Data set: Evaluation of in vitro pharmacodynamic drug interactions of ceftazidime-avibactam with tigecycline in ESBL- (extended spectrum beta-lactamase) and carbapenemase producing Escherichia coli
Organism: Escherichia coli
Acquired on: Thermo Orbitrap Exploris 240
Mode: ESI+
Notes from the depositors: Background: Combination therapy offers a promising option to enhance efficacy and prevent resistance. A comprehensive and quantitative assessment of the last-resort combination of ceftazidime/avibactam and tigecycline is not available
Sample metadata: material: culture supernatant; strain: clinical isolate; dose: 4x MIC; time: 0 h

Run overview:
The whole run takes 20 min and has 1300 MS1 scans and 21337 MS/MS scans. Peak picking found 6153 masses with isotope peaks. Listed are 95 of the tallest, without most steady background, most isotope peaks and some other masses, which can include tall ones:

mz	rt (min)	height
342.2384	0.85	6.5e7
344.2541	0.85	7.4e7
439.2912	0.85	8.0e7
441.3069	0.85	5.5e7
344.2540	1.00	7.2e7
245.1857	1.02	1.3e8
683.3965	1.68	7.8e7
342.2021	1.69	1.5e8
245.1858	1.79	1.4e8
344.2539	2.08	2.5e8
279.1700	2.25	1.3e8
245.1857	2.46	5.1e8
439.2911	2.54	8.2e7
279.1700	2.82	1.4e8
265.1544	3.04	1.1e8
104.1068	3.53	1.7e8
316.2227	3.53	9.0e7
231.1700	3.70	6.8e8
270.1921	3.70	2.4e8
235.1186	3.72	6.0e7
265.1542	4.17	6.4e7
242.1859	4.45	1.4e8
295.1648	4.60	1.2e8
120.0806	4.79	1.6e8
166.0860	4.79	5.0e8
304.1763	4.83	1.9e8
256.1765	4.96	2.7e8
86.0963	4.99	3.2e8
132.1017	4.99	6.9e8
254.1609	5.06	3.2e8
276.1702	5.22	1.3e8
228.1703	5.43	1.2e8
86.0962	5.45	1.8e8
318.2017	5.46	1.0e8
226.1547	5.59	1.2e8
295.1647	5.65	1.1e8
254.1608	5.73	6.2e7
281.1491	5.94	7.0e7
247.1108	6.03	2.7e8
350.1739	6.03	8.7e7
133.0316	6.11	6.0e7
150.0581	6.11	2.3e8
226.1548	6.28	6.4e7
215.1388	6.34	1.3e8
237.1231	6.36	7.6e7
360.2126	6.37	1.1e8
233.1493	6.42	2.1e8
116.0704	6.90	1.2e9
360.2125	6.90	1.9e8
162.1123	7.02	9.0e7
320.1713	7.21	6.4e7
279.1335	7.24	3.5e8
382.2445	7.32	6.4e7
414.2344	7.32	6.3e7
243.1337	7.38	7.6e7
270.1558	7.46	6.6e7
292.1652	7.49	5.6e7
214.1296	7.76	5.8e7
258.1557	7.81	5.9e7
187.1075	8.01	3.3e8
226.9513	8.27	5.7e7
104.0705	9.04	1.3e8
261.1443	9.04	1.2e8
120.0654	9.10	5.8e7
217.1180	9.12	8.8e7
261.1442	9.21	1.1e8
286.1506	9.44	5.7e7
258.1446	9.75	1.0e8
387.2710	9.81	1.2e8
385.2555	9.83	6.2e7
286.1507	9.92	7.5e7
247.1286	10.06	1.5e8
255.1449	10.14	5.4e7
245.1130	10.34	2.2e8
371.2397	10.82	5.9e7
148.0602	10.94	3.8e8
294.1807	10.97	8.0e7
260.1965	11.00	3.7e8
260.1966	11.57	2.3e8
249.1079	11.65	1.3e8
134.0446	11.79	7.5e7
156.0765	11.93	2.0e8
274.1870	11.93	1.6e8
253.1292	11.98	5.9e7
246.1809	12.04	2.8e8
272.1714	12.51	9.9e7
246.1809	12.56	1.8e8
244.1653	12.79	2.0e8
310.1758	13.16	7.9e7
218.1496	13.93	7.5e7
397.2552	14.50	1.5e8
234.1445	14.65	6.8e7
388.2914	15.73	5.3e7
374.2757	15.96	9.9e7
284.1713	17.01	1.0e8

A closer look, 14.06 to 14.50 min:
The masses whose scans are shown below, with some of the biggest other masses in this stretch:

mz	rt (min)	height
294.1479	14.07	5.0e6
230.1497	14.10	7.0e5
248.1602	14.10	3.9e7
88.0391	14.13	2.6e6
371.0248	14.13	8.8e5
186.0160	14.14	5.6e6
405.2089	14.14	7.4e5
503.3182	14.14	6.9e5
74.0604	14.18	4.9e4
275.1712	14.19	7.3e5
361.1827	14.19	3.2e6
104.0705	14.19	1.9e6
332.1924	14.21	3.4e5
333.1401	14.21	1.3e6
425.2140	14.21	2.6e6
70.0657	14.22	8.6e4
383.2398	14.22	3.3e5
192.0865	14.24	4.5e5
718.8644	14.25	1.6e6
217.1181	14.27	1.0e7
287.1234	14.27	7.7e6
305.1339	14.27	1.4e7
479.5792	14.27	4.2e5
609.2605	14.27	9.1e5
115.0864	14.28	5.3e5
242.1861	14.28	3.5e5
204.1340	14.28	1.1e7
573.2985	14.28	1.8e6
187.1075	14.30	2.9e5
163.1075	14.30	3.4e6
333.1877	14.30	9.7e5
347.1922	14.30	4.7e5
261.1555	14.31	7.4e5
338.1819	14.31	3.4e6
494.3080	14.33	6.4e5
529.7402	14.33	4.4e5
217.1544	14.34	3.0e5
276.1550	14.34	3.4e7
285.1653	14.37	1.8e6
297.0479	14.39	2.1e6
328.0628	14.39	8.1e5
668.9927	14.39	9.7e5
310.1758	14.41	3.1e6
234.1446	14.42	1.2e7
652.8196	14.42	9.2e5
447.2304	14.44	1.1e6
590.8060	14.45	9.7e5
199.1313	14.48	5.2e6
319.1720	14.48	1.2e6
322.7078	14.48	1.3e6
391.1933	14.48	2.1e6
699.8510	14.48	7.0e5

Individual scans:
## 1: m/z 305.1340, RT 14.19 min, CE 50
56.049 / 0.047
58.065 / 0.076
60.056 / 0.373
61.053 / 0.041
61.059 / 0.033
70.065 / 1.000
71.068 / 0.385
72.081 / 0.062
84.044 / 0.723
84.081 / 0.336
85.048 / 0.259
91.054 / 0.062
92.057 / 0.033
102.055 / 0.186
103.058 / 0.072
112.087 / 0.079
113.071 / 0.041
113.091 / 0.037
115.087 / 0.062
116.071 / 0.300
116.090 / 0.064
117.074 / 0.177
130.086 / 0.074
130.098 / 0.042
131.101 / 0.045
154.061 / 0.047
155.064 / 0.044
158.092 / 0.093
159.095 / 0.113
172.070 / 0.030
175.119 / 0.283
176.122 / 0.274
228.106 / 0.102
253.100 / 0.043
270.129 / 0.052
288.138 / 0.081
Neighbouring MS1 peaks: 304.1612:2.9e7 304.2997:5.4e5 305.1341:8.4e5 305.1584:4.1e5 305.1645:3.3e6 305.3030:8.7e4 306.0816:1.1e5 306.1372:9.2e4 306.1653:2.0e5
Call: Best ion formula, uncertain: C12H21N2O7+. (p = 0.61) The spectrum may be mixed.
Peak formulas, by exact mass: 56.049 = C3H6N+ | 58.065 = C3H8N+ | 70.065 = C4H8N+ | 72.081 = C4H10N+ | 84.044 = C4H6NO+ | 84.081 = C5H10N+ | 91.054 = C7H7+ | 102.055 = C4H8NO2+ | 113.071 = C5H9N2O+ | 115.087 = C5H11N2O+ | 116.071 = C5H10NO2+ | 130.086 = C6H12NO2+

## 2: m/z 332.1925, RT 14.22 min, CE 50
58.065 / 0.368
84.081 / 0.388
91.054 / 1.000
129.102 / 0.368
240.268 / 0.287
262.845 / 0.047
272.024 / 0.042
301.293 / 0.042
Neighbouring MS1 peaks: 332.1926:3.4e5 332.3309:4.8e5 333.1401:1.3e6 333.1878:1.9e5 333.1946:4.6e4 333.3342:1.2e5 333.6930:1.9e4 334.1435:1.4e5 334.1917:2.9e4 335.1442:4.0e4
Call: Candidate ion formulas, none certain: C13H26N5O5+ 0.82. The first would be C13H25N5O5 as [M+H]+. Assuming C13H26N5O5+: assigned product ions: 129.102 C6H13N2O+, 91.054 C7H7+, 84.081 C5H10N+, 58.065 C3H8N+. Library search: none. The spectrum may be mixed.

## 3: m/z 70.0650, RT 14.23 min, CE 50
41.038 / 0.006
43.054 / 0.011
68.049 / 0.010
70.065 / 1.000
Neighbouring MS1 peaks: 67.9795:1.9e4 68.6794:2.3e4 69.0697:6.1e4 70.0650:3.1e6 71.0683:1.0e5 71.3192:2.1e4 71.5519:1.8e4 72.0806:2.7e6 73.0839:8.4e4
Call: Ion formula C4H8N+; adduct and structure open. (p = 0.99).
Peak formulas, by exact mass: 41.038 = C3H5+ | 43.054 = C3H7+ | 70.065 = precursor

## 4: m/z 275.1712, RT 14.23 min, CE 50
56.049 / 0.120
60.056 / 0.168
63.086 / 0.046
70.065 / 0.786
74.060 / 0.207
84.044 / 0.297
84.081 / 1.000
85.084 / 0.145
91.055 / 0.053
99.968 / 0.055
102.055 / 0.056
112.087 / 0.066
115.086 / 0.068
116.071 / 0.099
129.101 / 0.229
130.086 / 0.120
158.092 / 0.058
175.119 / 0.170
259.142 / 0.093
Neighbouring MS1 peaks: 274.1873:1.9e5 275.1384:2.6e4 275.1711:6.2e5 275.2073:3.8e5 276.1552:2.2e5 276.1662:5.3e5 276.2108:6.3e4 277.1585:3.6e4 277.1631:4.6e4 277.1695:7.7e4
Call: Ion C11H23N4O4+, likely [M+H]+ of C11H22N4O4; structure open. (p = 0.87).
Peak formulas, by exact mass: 56.049 = C3H6N+ | 70.065 = C4H8N+ | 74.060 = C3H8NO+ | 84.044 = C4H6NO+ | 84.081 = C5H10N+ | 91.055 = C7H7+ | 102.055 = C4H8NO2+ | 112.087 = C5H10N3+ | 115.086 = C5H11N2O+ | 116.071 = C5H10NO2+ | 129.101 = C6H13N2O+ | 130.086 = C6H12NO2+ | 158.092 = C6H12N3O2+ | 175.119 = C6H15N4O2+

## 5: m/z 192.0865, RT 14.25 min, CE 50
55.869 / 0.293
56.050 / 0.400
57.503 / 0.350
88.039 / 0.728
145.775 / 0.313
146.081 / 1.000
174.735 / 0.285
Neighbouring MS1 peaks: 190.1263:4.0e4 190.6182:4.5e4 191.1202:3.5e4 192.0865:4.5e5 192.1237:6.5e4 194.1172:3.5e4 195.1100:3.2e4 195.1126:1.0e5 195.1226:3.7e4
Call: Ion C7H14NO5+, likely [M+H]+ of C7H13NO5; structure open. (p = 0.89). Likely class: Carboxylic acids and derivatives.
Peak formulas, by exact mass: 56.050 = C3H6N+ | 88.039 = C3H6NO2+ | 146.081 = C6H12NO3+
Candidates for C7H13NO5 [M+H]+, with the chance of each: CC(CO)NC(CC(=O)O)C(=O)O (0.08) | CC(NC(C(=O)O)C(C)O)C(=O)O (0.08) | other (0.84)

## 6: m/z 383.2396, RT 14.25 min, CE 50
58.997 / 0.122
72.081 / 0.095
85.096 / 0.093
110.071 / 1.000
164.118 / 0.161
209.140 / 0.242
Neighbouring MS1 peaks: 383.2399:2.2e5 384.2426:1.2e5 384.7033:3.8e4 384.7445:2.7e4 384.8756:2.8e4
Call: Low-mass fragments fit 164.118 C9H14N3+, 110.071 C5H8N3+, 72.081 C4H10N+. Commonly read as 110.071 (histidine immonium), though other structures fit. No confident formula. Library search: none.

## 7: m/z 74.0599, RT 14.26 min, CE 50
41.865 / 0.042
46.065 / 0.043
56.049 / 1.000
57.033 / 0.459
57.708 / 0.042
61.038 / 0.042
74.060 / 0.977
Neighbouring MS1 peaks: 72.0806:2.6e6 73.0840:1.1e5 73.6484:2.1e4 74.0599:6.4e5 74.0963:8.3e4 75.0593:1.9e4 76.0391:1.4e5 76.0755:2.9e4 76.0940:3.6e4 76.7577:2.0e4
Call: Ion formula C3H8NO+; adduct and structure open. Possibly formed in the source. (p = 1.00).
Peak formulas, by exact mass: 46.065 = C2H8N+ | 56.049 = C3H6N+ | 57.033 = C3H5O+ | 74.060 = precursor

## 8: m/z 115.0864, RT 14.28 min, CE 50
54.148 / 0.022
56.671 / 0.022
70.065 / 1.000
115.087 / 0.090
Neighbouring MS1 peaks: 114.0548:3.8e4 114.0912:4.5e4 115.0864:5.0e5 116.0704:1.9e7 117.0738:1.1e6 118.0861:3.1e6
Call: Ion formula C5H11N2O+; adduct and structure open. This scan alone may not settle the call. (p = 0.98).
Peak formulas, by exact mass: 70.065 = C4H8N+ | 115.087 = precursor

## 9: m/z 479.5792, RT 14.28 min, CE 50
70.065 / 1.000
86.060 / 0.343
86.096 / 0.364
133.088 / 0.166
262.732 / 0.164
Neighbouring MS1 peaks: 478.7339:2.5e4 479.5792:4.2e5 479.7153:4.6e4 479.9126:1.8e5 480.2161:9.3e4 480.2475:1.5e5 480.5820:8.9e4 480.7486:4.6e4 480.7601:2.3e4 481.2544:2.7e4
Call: Low-mass fragments fit 86.096 C5H12N+, 86.060 C4H8NO+, 70.065 C4H8N+. Commonly read as 86.096 (leucine or isoleucine immonium), 70.065 (proline immonium), though other structures fit. No confident formula. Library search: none.

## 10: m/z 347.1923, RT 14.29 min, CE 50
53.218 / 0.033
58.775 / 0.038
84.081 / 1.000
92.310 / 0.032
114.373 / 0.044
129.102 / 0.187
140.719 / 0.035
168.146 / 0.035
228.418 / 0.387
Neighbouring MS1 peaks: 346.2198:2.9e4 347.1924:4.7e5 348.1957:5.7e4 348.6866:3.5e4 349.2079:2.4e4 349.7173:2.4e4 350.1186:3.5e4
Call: Best ion formula, uncertain: C14H27N4O6+. (p = 0.83).
Peak formulas, by exact mass: 84.081 = C5H10N+ | 129.102 = C6H13N2O+
Candidates for C14H26N4O6 [M+H]+, with the chance of each: Lys-Glu-Ala, CC(NC(=O)C(CCC(=O)O)NC(=O)C(N)CCCCN)C(=O)O (0.11) | Lys-Ala-Glu, CC(NC(=O)C(N)CCCCN)C(=O)NC(CCC(=O)O)C(=O)O (0.04) | other (0.85)

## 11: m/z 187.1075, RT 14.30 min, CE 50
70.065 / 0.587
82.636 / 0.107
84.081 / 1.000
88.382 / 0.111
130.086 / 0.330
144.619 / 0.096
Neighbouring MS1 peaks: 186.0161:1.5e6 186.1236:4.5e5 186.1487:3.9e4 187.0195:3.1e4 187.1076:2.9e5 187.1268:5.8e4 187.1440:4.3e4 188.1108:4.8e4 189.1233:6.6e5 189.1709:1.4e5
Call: Ion formula C8H15N2O3+; adduct and structure open. (p = 1.00). Likely class: Carboxylic acids and derivatives.
Peak formulas, by exact mass: 70.065 = C4H8N+ | 84.081 = C5H10N+ | 130.086 = C6H12NO2+

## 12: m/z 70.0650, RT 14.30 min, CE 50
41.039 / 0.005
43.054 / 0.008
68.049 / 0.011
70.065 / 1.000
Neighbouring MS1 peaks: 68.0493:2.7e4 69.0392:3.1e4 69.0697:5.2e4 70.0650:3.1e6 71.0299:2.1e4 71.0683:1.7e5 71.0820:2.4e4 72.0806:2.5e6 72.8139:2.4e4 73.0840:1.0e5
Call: Ion formula C4H8N+; adduct and structure open. (p = 0.99).
Peak formulas, by exact mass: 41.039 = C3H5+ | 43.054 = C3H7+ | 70.065 = precursor

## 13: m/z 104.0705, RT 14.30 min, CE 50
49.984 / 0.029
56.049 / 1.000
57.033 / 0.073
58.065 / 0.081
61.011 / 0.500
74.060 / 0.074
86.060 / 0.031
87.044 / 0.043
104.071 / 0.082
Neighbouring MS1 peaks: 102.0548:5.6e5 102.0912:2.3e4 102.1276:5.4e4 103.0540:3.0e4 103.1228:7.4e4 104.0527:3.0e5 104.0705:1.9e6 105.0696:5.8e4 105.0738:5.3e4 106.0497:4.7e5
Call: Ion C4H10NO2+, likely [M+H]+ of C4H9NO2; structure open. (p = 0.86).
Peak formulas, by exact mass: 56.049 = C3H6N+ | 57.033 = C3H5O+ | 58.065 = C3H8N+ | 74.060 = C3H8NO+ | 87.044 = C4H7O2+ | 104.071 = precursor
Candidates for C4H9NO2 [M+H]+, with the chance of each: (3-aminooxetan-3-yl)methanol, NC1(CO)COC1 (0.11) | other (0.89)

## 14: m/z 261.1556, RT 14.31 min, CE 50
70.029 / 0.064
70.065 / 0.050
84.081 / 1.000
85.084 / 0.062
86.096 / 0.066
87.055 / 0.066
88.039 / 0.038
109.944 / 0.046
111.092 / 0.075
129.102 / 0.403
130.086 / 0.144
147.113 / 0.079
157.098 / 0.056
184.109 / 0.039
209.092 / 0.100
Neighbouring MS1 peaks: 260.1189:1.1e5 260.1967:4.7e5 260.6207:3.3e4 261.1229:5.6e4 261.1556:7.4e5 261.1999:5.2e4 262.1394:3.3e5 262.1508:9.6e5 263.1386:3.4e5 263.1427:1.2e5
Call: [M+H]+ of C10H20N4O4; a weak lead is Asparaginyl-Lysine, NCCCCC(NC(=O)C(N)CC(N)=O)C(=O)O or something close to it. (p = 0.66).
Peak formulas, by exact mass: 70.029 = C3H4NO+ | 70.065 = C4H8N+ | 84.081 = C5H10N+ | 86.096 = C5H12N+ | 87.055 = C3H7N2O+ | 111.092 = C6H11N2+ | 129.102 = C6H13N2O+ | 130.086 = C6H12NO2+ | 147.113 = C6H15N2O2+ | 157.098 = C7H13N2O2+

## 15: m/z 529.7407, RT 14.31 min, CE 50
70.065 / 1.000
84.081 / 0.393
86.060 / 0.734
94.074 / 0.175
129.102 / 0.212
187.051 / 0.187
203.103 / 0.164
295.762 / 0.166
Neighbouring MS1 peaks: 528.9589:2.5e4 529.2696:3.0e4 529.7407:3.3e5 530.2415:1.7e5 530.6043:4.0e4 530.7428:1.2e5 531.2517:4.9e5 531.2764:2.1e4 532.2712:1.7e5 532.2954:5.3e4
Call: Low-mass fragments fit 129.102 C6H13N2O+, 86.060 C4H8NO+, 84.081 C5H10N+, 70.065 C4H8N+. Commonly read as 84.081 (lysine or pipecolate immonium), 70.065 (proline immonium), though other structures fit. No confident formula. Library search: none.

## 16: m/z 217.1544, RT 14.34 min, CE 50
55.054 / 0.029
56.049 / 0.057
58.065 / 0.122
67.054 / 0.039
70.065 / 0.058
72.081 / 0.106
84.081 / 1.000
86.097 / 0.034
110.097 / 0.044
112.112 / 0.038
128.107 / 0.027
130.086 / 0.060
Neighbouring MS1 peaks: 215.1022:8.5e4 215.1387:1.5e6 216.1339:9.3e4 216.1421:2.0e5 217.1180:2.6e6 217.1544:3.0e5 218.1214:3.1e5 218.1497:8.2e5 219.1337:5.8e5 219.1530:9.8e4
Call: Tentatively N2-acetyl,N6,N6-dimethyllysine, CC(=O)NC(CCCCN(C)C)C(=O)O (C10H20N2O3, [M+H]+). (p = 0.66) Likely class: Carboxylic acids and derivatives. The spectrum may be mixed.
Peak formulas, by exact mass: 56.049 = C3H6N+ | 58.065 = C3H8N+ | 70.065 = C4H8N+ | 72.081 = C4H10N+ | 84.081 = C5H10N+ | 110.097 = C7H12N+ | 130.086 = C6H12NO2+
Candidates for C10H20N2O3 [M+H]+, with the chance of each: N2-acetyl,N6,N6-dimethyllysine, CC(=O)NC(CCCCN(C)C)C(=O)O (0.66) | other (0.34)

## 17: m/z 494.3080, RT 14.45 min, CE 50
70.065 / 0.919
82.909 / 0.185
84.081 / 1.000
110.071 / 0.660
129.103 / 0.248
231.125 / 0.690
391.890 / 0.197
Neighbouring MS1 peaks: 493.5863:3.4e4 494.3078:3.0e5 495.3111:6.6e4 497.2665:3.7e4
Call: Ion C23H40N7O5+, likely [M+H]+ of C23H39N7O5; structure open. (p = 0.98).
Peak formulas, by exact mass: 70.065 = C4H8N+ | 84.081 = C5H10N+ | 110.071 = C5H8N3+ | 129.103 = C6H13N2O+ | 231.125 = C12H15N4O+
Candidates for C23H39N7O5 [M+H]+, with the chance of each: CCC(C)C(NC(=O)C1CCCN1C(=O)C(Cc1cnc[nH]1)NC(=O)C(N)CCCCN)C(=O)O (in silico) (0.06) | CC(C)CC(NC(=O)C1CCCN1C(=O)C(Cc1cnc[nH]1)NC(=O)C(N)CCCCN)C(=O)O (in silico) (0.06) | other (0.88)

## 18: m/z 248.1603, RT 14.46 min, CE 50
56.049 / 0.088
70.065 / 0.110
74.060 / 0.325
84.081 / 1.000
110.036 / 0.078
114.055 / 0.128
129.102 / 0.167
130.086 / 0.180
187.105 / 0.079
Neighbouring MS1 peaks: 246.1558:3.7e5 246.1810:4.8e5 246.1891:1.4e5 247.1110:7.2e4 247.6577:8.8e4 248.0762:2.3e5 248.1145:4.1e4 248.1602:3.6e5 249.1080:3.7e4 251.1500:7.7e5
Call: Ion C10H22N3O4+, likely [M+H]+ of C10H21N3O4; structure open. (p = 0.94).
Peak formulas, by exact mass: 56.049 = C3H6N+ | 70.065 = C4H8N+ | 74.060 = C3H8NO+ | 84.081 = C5H10N+ | 110.036 = C4H4N3O+ | 114.055 = C5H8NO2+ | 129.102 = C6H13N2O+ | 130.086 = C6H12NO2+

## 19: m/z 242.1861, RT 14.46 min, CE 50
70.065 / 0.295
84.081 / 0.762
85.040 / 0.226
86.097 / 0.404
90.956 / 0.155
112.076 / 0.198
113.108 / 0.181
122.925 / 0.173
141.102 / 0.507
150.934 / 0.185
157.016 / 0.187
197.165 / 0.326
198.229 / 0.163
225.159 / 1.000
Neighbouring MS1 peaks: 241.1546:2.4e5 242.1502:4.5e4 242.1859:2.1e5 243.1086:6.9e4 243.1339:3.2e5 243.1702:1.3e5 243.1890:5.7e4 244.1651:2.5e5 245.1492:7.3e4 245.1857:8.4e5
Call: Ion C12H24N3O2+, likely [M+H]+ of C12H23N3O2; structure open. (p = 0.70).
Peak formulas, by exact mass: 70.065 = C4H8N+ | 84.081 = C5H10N+ | 85.040 = C3H5N2O+ | 86.097 = C5H12N+ | 112.076 = C6H10NO+ | 113.108 = C6H13N2+ | 141.102 = C7H13N2O+ | 197.165 = C11H21N2O+ | 225.159 = C12H21N2O2+
Candidates for C12H23N3O2 [M+H]+, with the chance of each: 3-(4-aminobutyl)-6-(2-methylpropyl)piperazine-2,5-dione, CC(C)CC1NC(=O)C(CCCCN)NC1=O (0.28) | 3-(4-aminobutyl)-6-[(2S)-butan-2-yl]piperazine-2,5-dione, CCC(C)C1NC(=O)C(CCCCN)NC1=O (in silico) (0.10) | other (0.62)

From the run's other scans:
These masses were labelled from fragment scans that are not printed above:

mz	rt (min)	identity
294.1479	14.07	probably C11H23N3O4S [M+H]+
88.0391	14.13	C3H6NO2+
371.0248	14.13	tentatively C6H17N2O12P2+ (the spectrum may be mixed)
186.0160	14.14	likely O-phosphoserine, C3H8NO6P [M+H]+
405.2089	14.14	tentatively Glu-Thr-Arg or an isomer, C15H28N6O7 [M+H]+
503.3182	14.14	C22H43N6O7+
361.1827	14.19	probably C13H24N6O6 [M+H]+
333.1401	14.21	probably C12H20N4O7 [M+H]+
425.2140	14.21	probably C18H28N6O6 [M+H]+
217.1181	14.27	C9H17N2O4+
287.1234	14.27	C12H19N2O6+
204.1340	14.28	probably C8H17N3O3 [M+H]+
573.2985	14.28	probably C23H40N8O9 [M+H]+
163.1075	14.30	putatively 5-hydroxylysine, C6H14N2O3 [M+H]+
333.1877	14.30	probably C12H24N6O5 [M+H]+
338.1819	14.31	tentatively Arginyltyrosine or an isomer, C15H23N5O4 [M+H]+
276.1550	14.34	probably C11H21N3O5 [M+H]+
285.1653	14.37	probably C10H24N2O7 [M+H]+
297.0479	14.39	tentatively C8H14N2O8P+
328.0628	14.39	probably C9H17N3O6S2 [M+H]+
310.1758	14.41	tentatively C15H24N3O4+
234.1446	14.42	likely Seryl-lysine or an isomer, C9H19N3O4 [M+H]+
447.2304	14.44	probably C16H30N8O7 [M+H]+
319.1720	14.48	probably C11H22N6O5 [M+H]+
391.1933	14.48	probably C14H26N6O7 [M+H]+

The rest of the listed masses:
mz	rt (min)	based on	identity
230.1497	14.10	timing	probably [M+H-H2O]+ of the molecule that gives 248.1602 (C10H21N3O4)
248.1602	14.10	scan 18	probably C10H21N3O4 [M+H]+
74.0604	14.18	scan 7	C3H8NO+
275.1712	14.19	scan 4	probably C11H22N4O4 [M+H]+
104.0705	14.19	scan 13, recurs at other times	probably C4H9NO2 [M+H]+ (perhaps background, or a peak's tail)
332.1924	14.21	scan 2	unassigned
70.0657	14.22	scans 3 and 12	C4H8N+
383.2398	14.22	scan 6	unassigned
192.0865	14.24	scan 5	probably C7H13NO5 [M+H]+
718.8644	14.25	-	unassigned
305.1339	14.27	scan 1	tentatively C12H21N2O7+ (the spectrum may be mixed)
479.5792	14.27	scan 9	unassigned
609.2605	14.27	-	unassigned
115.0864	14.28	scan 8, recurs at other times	probably C5H11N2O+ (perhaps background, or a peak's tail)
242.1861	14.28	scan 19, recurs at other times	probably C12H23N3O2 [M+H]+ (perhaps background, or a peak's tail)
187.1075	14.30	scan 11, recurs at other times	C8H15N2O3+ (perhaps background, or a peak's tail)
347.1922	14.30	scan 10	tentatively C14H27N4O6+
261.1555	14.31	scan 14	tentatively Asparaginyl-Lysine or an isomer, C10H20N4O4 [M+H]+
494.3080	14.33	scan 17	probably C23H39N7O5 [M+H]+
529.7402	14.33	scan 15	unassigned
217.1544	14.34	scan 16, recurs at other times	tentatively N2-acetyl,N6,N6-dimethyllysine, C10H20N2O3 [M+H]+ (the spectrum may be mixed) (perhaps background, or a peak's tail)
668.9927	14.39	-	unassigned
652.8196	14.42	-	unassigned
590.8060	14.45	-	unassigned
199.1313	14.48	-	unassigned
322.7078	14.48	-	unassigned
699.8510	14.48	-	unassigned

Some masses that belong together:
- At 14.10 min, 2 masses probably come from one molecule, C10H21N3O4: 248.1602 [M+H]+ and 230.1497 [M+H-H2O]+.